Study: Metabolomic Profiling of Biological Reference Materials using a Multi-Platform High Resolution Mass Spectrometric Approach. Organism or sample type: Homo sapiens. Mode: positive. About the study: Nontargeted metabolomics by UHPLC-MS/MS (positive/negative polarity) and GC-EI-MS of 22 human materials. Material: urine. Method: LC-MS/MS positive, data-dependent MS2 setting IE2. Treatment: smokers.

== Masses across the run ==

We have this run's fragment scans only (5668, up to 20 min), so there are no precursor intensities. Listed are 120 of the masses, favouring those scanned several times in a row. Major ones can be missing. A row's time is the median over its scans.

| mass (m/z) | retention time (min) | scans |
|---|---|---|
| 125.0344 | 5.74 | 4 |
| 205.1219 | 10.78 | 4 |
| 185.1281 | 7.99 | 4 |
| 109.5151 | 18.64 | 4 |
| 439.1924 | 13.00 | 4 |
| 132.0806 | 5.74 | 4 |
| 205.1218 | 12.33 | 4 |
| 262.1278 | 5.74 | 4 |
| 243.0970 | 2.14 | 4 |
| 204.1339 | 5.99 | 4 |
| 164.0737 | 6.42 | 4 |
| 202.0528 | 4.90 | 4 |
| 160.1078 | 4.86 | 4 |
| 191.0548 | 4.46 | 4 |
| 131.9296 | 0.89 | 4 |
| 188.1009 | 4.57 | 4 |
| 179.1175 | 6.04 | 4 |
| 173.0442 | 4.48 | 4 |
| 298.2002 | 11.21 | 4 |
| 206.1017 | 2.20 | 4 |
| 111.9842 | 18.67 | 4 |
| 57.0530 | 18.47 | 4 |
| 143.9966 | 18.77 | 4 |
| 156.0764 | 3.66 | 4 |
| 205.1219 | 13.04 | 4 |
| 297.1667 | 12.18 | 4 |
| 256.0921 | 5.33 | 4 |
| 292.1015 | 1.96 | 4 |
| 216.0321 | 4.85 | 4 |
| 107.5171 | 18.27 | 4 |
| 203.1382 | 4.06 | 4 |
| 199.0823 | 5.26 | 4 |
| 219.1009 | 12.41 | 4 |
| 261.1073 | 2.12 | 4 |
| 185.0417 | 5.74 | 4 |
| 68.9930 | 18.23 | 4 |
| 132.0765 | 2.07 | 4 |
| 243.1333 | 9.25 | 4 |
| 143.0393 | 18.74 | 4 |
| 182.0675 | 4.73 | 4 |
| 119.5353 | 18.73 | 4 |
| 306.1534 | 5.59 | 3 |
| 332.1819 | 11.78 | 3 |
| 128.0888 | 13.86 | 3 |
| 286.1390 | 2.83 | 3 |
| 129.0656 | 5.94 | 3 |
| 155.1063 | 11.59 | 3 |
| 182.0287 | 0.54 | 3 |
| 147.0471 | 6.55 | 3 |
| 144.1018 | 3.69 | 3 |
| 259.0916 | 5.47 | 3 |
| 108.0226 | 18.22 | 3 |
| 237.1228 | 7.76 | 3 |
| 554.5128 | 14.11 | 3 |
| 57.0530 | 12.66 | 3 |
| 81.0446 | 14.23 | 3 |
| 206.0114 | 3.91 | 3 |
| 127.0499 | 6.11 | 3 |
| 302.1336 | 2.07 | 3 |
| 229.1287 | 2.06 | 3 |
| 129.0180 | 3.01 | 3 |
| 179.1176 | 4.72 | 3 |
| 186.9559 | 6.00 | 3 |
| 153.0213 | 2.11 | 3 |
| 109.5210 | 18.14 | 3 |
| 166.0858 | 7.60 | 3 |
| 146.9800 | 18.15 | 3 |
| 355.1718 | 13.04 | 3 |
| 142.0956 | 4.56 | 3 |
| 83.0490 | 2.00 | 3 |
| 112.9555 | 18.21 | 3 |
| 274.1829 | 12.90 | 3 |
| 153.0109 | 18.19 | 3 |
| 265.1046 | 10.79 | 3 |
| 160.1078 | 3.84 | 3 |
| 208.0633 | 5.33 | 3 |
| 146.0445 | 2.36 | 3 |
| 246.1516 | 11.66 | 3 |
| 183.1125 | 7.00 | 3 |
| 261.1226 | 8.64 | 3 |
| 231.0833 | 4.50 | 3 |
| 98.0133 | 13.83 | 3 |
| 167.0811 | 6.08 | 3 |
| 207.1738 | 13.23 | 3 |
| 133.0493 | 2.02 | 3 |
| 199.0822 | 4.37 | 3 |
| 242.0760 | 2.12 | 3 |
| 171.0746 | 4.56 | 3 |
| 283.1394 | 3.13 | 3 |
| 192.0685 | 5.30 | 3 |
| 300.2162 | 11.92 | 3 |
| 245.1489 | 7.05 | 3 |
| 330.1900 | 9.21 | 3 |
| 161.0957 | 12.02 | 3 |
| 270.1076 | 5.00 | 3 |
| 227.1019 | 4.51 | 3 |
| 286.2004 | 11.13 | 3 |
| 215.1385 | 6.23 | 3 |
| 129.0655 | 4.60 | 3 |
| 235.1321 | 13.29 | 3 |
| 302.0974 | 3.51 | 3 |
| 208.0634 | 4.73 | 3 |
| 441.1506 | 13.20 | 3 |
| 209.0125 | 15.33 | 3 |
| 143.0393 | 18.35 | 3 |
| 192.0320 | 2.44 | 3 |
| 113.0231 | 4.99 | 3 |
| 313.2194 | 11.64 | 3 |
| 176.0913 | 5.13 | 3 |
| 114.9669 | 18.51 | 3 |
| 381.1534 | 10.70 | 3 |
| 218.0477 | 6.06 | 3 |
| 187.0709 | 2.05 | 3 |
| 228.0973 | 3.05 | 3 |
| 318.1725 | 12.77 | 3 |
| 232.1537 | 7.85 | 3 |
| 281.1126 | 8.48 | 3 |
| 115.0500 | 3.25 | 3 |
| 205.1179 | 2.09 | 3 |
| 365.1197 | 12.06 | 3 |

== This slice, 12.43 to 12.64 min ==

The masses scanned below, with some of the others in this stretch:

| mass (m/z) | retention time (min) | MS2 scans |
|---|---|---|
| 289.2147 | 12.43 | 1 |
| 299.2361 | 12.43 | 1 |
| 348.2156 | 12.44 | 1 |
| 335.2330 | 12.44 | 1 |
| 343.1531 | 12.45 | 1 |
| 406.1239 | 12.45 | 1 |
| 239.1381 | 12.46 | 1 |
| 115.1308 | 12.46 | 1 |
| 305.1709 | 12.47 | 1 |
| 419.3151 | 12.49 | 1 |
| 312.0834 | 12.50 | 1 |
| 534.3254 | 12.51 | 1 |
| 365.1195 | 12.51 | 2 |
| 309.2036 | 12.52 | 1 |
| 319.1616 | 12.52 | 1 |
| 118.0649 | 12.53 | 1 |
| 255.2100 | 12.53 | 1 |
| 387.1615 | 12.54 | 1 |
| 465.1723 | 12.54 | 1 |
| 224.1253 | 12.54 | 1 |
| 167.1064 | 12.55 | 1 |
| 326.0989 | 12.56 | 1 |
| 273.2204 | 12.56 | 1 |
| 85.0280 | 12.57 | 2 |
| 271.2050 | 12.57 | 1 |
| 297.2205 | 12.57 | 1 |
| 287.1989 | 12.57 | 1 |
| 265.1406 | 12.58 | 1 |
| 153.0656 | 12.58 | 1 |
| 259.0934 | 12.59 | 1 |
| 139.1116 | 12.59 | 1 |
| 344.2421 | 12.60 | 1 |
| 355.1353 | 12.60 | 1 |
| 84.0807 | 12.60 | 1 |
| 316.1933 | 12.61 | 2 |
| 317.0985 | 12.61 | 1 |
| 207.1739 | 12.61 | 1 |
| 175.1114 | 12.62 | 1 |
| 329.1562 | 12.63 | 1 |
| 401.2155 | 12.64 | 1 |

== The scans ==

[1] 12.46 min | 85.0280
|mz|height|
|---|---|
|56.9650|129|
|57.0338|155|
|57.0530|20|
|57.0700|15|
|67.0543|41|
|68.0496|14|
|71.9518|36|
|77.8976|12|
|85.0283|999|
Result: Ion C4H5O2+, likely [M+H]+ of C4H4O2; structure open.

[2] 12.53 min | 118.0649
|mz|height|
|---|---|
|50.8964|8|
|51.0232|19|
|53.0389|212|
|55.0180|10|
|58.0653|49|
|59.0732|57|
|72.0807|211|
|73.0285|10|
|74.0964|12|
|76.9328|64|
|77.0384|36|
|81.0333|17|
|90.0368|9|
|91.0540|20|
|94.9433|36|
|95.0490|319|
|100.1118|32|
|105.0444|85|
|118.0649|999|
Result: Ion formula C8H8N+; adduct and structure open.

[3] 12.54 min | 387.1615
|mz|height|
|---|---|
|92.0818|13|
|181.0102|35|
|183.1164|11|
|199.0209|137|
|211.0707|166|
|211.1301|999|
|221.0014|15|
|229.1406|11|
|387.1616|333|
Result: Ion C16H28NaO9+, likely [M+Na]+ of C16H28O9; structure open. Confidence 0.99.
Annotated peaks: 387.1616 C16H28NaO9+ (precursor) | 211.1301 C10H20NaO3+ | 199.0209 C6H8NaO6+

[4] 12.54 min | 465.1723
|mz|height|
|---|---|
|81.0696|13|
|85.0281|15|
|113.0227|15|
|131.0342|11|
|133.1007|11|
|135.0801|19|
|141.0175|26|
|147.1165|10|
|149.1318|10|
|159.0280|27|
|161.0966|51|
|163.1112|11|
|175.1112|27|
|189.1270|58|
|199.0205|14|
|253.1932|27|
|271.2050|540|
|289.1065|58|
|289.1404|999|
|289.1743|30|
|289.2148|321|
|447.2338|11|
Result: Ion C21H30NaO10+, likely [M+Na]+ of C21H30O10; structure open. Confidence 0.89.
Annotated peaks: 289.1404 C15H22NaO4+ | 289.1065 C16H17O5+ | 189.1270 C13H17O+ | 161.0966 C11H13O+

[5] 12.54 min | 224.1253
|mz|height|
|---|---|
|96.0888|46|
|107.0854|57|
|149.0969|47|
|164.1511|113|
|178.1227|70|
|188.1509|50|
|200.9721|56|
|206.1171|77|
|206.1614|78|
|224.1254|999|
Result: Ion formula C10H19NNaO3+; adduct and structure open. Another ion of the same compound would help confirm this.

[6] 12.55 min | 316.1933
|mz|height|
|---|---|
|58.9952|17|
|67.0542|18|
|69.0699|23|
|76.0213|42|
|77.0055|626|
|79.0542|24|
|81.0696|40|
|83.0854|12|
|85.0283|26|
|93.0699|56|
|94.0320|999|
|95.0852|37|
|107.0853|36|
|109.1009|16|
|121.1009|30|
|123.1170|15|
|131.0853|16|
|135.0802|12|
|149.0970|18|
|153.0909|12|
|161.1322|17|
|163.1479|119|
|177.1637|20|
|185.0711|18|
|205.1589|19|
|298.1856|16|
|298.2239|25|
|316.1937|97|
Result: Ion formula C16H30NO3S+; adduct and structure open. Confidence 0.92.
Annotated peaks: 316.1937 C16H30NO3S+ (precursor) | 163.1479 C12H19+ | 94.0320 C2H8NOS+ | 93.0699 C7H9+ | 77.0055 C2H5OS+ | 76.0213 C2H6NS+

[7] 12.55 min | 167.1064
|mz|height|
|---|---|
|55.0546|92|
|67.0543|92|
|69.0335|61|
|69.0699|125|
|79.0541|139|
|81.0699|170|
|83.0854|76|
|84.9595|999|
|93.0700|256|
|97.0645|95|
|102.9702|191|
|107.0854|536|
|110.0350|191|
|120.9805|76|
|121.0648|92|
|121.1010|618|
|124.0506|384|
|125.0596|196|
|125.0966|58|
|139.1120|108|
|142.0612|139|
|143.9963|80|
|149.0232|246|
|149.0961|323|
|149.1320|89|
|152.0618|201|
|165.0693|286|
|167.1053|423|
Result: Ion formula C10H15O2+; adduct and structure open. A better scan would help confirm this.

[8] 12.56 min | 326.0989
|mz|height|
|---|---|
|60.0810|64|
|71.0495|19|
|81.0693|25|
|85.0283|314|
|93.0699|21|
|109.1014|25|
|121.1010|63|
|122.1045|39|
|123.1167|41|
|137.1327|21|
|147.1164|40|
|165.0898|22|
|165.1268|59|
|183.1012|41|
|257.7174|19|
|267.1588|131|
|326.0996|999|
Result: Low-mass fragments fit 147.1164 C11H15+, 123.1167 C9H15+, 121.1010 C9H13+, 109.1014 C8H13+, 93.0699 C7H9+, 85.0283 C4H5O2+, 81.0693 C6H9+, 71.0495 C4H7O+, 60.0810 C3H10N+.

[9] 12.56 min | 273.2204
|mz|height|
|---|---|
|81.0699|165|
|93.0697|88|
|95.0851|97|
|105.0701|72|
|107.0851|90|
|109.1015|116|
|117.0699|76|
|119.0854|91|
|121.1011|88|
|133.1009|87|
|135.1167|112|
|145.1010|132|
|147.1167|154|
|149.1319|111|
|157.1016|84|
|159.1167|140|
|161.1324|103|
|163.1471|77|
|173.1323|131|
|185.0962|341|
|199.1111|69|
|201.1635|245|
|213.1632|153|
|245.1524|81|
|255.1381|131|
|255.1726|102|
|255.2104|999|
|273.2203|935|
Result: Ion formula C19H29O+; adduct and structure open. Confidence 1.00.
Annotated peaks: 273.2203 C19H29O+ (precursor) | 255.2104 C19H27+ | 213.1632 C16H21+ | 201.1635 C15H21+ | 173.1323 C13H17+ | 163.1471 C12H19+ | 161.1324 C12H17+ | 159.1167 C12H15+ | 157.1016 C12H13+ | 149.1319 C11H17+ | 147.1167 C11H15+ | 145.1010 C11H13+ | 135.1167 C10H15+ | 133.1009 C10H13+ | 121.1011 C9H13+ | 119.0854 C9H11+ | 117.0699 C9H9+ | 109.1015 C8H13+ | 107.0851 C8H11+ | 105.0701 C8H9+ | 95.0851 C7H11+ | 93.0697 C7H9+ | 81.0699 C6H9+

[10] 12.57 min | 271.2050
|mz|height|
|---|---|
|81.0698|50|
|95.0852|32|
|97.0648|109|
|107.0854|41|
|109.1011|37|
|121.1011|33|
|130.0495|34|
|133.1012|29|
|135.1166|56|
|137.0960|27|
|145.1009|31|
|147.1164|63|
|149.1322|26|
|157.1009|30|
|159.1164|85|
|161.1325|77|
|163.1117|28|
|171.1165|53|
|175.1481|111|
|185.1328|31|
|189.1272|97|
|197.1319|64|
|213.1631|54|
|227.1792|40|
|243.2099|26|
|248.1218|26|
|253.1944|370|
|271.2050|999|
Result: Ion formula C19H27O+; adduct and structure open. Confidence 1.00.
Annotated peaks: 271.2050 C19H27O+ (precursor) | 253.1944 C19H25+ | 243.2099 C18H27+ | 227.1792 C17H23+ | 213.1631 C16H21+ | 197.1319 C15H17+ | 189.1272 C13H17O+ | 185.1328 C14H17+ | 175.1481 C13H19+ | 171.1165 C13H15+ | 163.1117 C11H15O+ | 161.1325 C12H17+ | 159.1164 C12H15+ | 157.1009 C12H13+ | 149.1322 C11H17+ | 147.1164 C11H15+ | 145.1009 C11H13+ | 137.0960 C9H13O+ | 135.1166 C10H15+ | 133.1012 C10H13+ | 121.1011 C9H13+ | 109.1011 C8H13+ | 107.0854 C8H11+ | 97.0648 C6H9O+ | 95.0852 C7H11+ | 81.0698 C6H9+

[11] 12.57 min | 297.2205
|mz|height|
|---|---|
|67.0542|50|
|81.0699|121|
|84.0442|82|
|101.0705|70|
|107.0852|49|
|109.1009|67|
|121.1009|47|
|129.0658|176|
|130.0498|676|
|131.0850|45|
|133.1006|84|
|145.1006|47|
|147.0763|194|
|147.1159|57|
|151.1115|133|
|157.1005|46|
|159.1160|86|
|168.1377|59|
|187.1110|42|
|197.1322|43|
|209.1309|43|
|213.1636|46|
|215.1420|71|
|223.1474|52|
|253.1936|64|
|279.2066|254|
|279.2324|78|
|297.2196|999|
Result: Tentative composition C21H29O+.

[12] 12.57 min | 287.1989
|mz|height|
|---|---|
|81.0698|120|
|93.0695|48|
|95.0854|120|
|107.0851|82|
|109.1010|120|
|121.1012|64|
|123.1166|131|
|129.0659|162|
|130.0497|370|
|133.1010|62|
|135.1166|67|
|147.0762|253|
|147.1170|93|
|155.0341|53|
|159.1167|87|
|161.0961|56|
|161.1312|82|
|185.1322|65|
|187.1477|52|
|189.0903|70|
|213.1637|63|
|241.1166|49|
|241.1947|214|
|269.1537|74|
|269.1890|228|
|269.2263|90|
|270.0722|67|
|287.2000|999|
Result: Ion formula C19H27O2+; adduct and structure open. A better scan would help confirm this. Confidence 0.94.
Ranked candidates for C19H26O2 [M+H]+: 13% CC12CCC3C(CCC4=CCCCC43C)C1CC(=O)C2=O | 6% CC12CCC3C(CC(=O)C4CC=CCC43C)C1CCC2=O | 3% CC12CCC3C(CC=C4CC(O)CCC43C)C1=CCC2=O | 78% something else
Annotated peaks: 287.2000 C19H27O2+ (precursor) | 269.1890 C19H25O+ | 241.1947 C18H25+ | 213.1637 C16H21+ | 189.0903 C12H13O2+ | 187.1477 C14H19+ | 185.1322 C14H17+ | 161.0961 C11H13O+ | 159.1167 C12H15+ | 147.1170 C11H15+ | 135.1166 C10H15+ | 133.1010 C10H13+ | 123.1166 C9H15+ | 121.1012 C9H13+ | 109.1010 C8H13+ | 107.0851 C8H11+ | 95.0854 C7H11+ | 93.0695 C7H9+ | 81.0698 C6H9+

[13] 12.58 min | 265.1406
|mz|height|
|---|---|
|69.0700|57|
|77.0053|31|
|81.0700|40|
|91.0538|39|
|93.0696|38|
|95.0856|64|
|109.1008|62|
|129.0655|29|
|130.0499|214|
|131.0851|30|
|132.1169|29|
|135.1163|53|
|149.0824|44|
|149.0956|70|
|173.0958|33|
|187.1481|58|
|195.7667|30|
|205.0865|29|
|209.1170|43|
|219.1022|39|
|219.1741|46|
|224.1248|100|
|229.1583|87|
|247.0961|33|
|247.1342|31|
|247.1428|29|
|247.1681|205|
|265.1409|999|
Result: Ion formula C13H22NaO4+; adduct and structure open. Possibly formed in the source.

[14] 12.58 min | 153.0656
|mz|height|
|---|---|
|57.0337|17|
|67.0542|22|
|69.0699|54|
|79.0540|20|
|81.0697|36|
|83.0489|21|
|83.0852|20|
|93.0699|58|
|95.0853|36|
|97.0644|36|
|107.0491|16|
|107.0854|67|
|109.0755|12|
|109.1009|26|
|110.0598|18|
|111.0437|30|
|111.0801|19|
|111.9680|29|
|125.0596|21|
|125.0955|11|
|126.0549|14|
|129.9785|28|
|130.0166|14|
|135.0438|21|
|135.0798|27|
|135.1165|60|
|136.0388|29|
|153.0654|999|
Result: Ion C7H9N2O2+, likely [M+H]+ of C7H8N2O2; structure open.

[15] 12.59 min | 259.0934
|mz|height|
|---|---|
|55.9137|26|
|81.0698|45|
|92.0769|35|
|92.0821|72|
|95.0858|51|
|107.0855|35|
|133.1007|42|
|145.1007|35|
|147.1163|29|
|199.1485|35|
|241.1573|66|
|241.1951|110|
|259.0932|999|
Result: Ion formula C13H16NaO4+; adduct and structure open. Another ion of the same compound would help confirm this.

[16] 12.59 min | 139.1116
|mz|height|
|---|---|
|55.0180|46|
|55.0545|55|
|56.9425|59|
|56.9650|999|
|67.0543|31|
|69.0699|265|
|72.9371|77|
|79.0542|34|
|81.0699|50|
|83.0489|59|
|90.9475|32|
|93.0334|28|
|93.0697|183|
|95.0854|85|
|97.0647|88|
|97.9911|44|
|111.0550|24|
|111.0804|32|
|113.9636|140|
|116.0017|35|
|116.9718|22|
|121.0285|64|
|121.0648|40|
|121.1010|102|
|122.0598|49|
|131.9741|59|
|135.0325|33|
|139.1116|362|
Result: Ion formula C9H15O+; adduct and structure open. Some main peaks are unassigned, so the spectrum may be mixed.

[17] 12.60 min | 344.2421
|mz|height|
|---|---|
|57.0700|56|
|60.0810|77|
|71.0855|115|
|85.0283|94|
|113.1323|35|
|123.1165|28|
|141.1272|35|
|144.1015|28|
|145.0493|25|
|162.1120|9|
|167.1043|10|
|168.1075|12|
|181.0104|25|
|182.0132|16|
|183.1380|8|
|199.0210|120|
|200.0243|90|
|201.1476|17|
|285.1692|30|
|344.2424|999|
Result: Lipid: CAR 11:1;O (C18H33NO5, [M+H]+).
Annotated peaks: 344.2424 C18H34NO5+ (precursor) | 285.1692 C15H25O5+ | 201.1476 C11H21O3+ | 183.1380 C11H19O2+ | 162.1120 C7H16NO3+ | 145.0493 C6H9O4+ | 144.1015 C7H14NO2+ | 141.1272 C9H17O+ | 123.1165 C9H15+ | 113.1323 C8H17+ | 85.0283 C4H5O2+ | 71.0855 C5H11+ | 60.0810 C3H10N+ | 57.0700 C4H9+

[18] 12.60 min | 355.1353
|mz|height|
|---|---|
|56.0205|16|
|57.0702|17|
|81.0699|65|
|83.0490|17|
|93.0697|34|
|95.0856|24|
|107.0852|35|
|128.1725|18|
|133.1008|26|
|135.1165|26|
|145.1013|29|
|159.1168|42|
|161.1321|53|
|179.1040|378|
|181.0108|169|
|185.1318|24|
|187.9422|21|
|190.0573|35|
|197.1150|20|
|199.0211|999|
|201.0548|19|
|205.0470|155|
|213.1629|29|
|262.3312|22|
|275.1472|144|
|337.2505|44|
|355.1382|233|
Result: Ion C15H24NaO8+, likely [M+Na]+ of C15H24O8; structure open. Confidence 0.96.
Annotated peaks: 355.1382 C15H24NaO8+ (precursor) | 205.0470 C9H10NaO4+ | 199.0211 C6H8NaO6+ | 181.0108 C6H6NaO5+ | 179.1040 C9H16NaO2+ | 161.1321 C12H17+ | 159.1168 C12H15+ | 81.0699 C6H9+

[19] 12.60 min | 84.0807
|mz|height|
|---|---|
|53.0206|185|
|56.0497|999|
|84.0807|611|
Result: Ion C5H10N+, likely [M+H]+ of C5H9N; structure open. A better scan would help confirm this. Confidence 0.89.
Ranked candidates for C5H9N [M+H]+: 13% 2-Methylbutyronitrile, CCC(C)C#N | 3% 1-methyl-1-azaspiro[2.2]pentane, CN1CC12CC2 | 3% N-ethylcyclopropen-1-amine, CCNC1=CC1 | 81% something else
Annotated peaks: 84.0807 C5H10N+ (precursor) | 56.0497 C3H6N+

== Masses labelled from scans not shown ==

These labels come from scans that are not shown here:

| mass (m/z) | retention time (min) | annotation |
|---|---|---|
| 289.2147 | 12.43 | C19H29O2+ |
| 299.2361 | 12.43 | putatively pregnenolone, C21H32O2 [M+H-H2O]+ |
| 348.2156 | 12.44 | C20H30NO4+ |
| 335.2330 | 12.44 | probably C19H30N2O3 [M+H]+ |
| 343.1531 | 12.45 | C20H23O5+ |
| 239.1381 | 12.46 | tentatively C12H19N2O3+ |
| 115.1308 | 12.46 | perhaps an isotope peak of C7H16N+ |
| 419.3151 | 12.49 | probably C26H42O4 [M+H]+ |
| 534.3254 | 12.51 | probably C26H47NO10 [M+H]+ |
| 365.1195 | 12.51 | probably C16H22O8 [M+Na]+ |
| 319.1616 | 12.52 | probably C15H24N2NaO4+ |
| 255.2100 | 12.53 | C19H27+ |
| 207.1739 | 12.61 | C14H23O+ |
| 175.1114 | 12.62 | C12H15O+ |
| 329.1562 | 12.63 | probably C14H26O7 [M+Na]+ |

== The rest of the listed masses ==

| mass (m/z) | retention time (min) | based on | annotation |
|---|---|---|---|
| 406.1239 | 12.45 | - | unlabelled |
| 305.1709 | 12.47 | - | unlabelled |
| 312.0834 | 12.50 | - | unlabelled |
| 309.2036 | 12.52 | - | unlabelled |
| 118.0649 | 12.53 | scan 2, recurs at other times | probably C8H8N+ (perhaps background, or a peak's tail) |
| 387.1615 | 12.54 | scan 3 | probably C16H28O9 [M+Na]+ |
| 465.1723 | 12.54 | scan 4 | probably C21H30O10 [M+Na]+ |
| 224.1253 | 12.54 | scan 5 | probably C10H19NNaO3+ |
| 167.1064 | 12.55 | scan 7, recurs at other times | probably C10H15O2+ (perhaps background, or a peak's tail) |
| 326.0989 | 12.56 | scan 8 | unlabelled |
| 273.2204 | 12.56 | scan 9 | C19H29O+ |
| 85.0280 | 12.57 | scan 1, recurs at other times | probably C4H4O2 [M+H]+ (perhaps background, or a peak's tail) |
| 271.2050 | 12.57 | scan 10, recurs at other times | C19H27O+ (perhaps background, or a peak's tail) |
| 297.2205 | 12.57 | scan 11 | tentatively C21H29O+ |
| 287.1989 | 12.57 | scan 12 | probably C19H27O2+ |
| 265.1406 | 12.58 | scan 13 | probably C13H22NaO4+ |
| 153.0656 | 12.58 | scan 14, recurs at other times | probably C7H8N2O2 [M+H]+ (perhaps background, or a peak's tail) |
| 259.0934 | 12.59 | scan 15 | probably C13H16NaO4+ |
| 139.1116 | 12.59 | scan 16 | probably C9H15O+ (the spectrum may be mixed) |
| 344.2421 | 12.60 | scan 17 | CAR 11:1;O, C18H33NO5 [M+H]+ |
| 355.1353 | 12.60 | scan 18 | probably C15H24O8 [M+Na]+ |
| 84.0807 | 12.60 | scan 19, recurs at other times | probably C5H9N [M+H]+ (perhaps background, or a peak's tail) |
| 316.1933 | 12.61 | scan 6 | C16H30NO3S+ |
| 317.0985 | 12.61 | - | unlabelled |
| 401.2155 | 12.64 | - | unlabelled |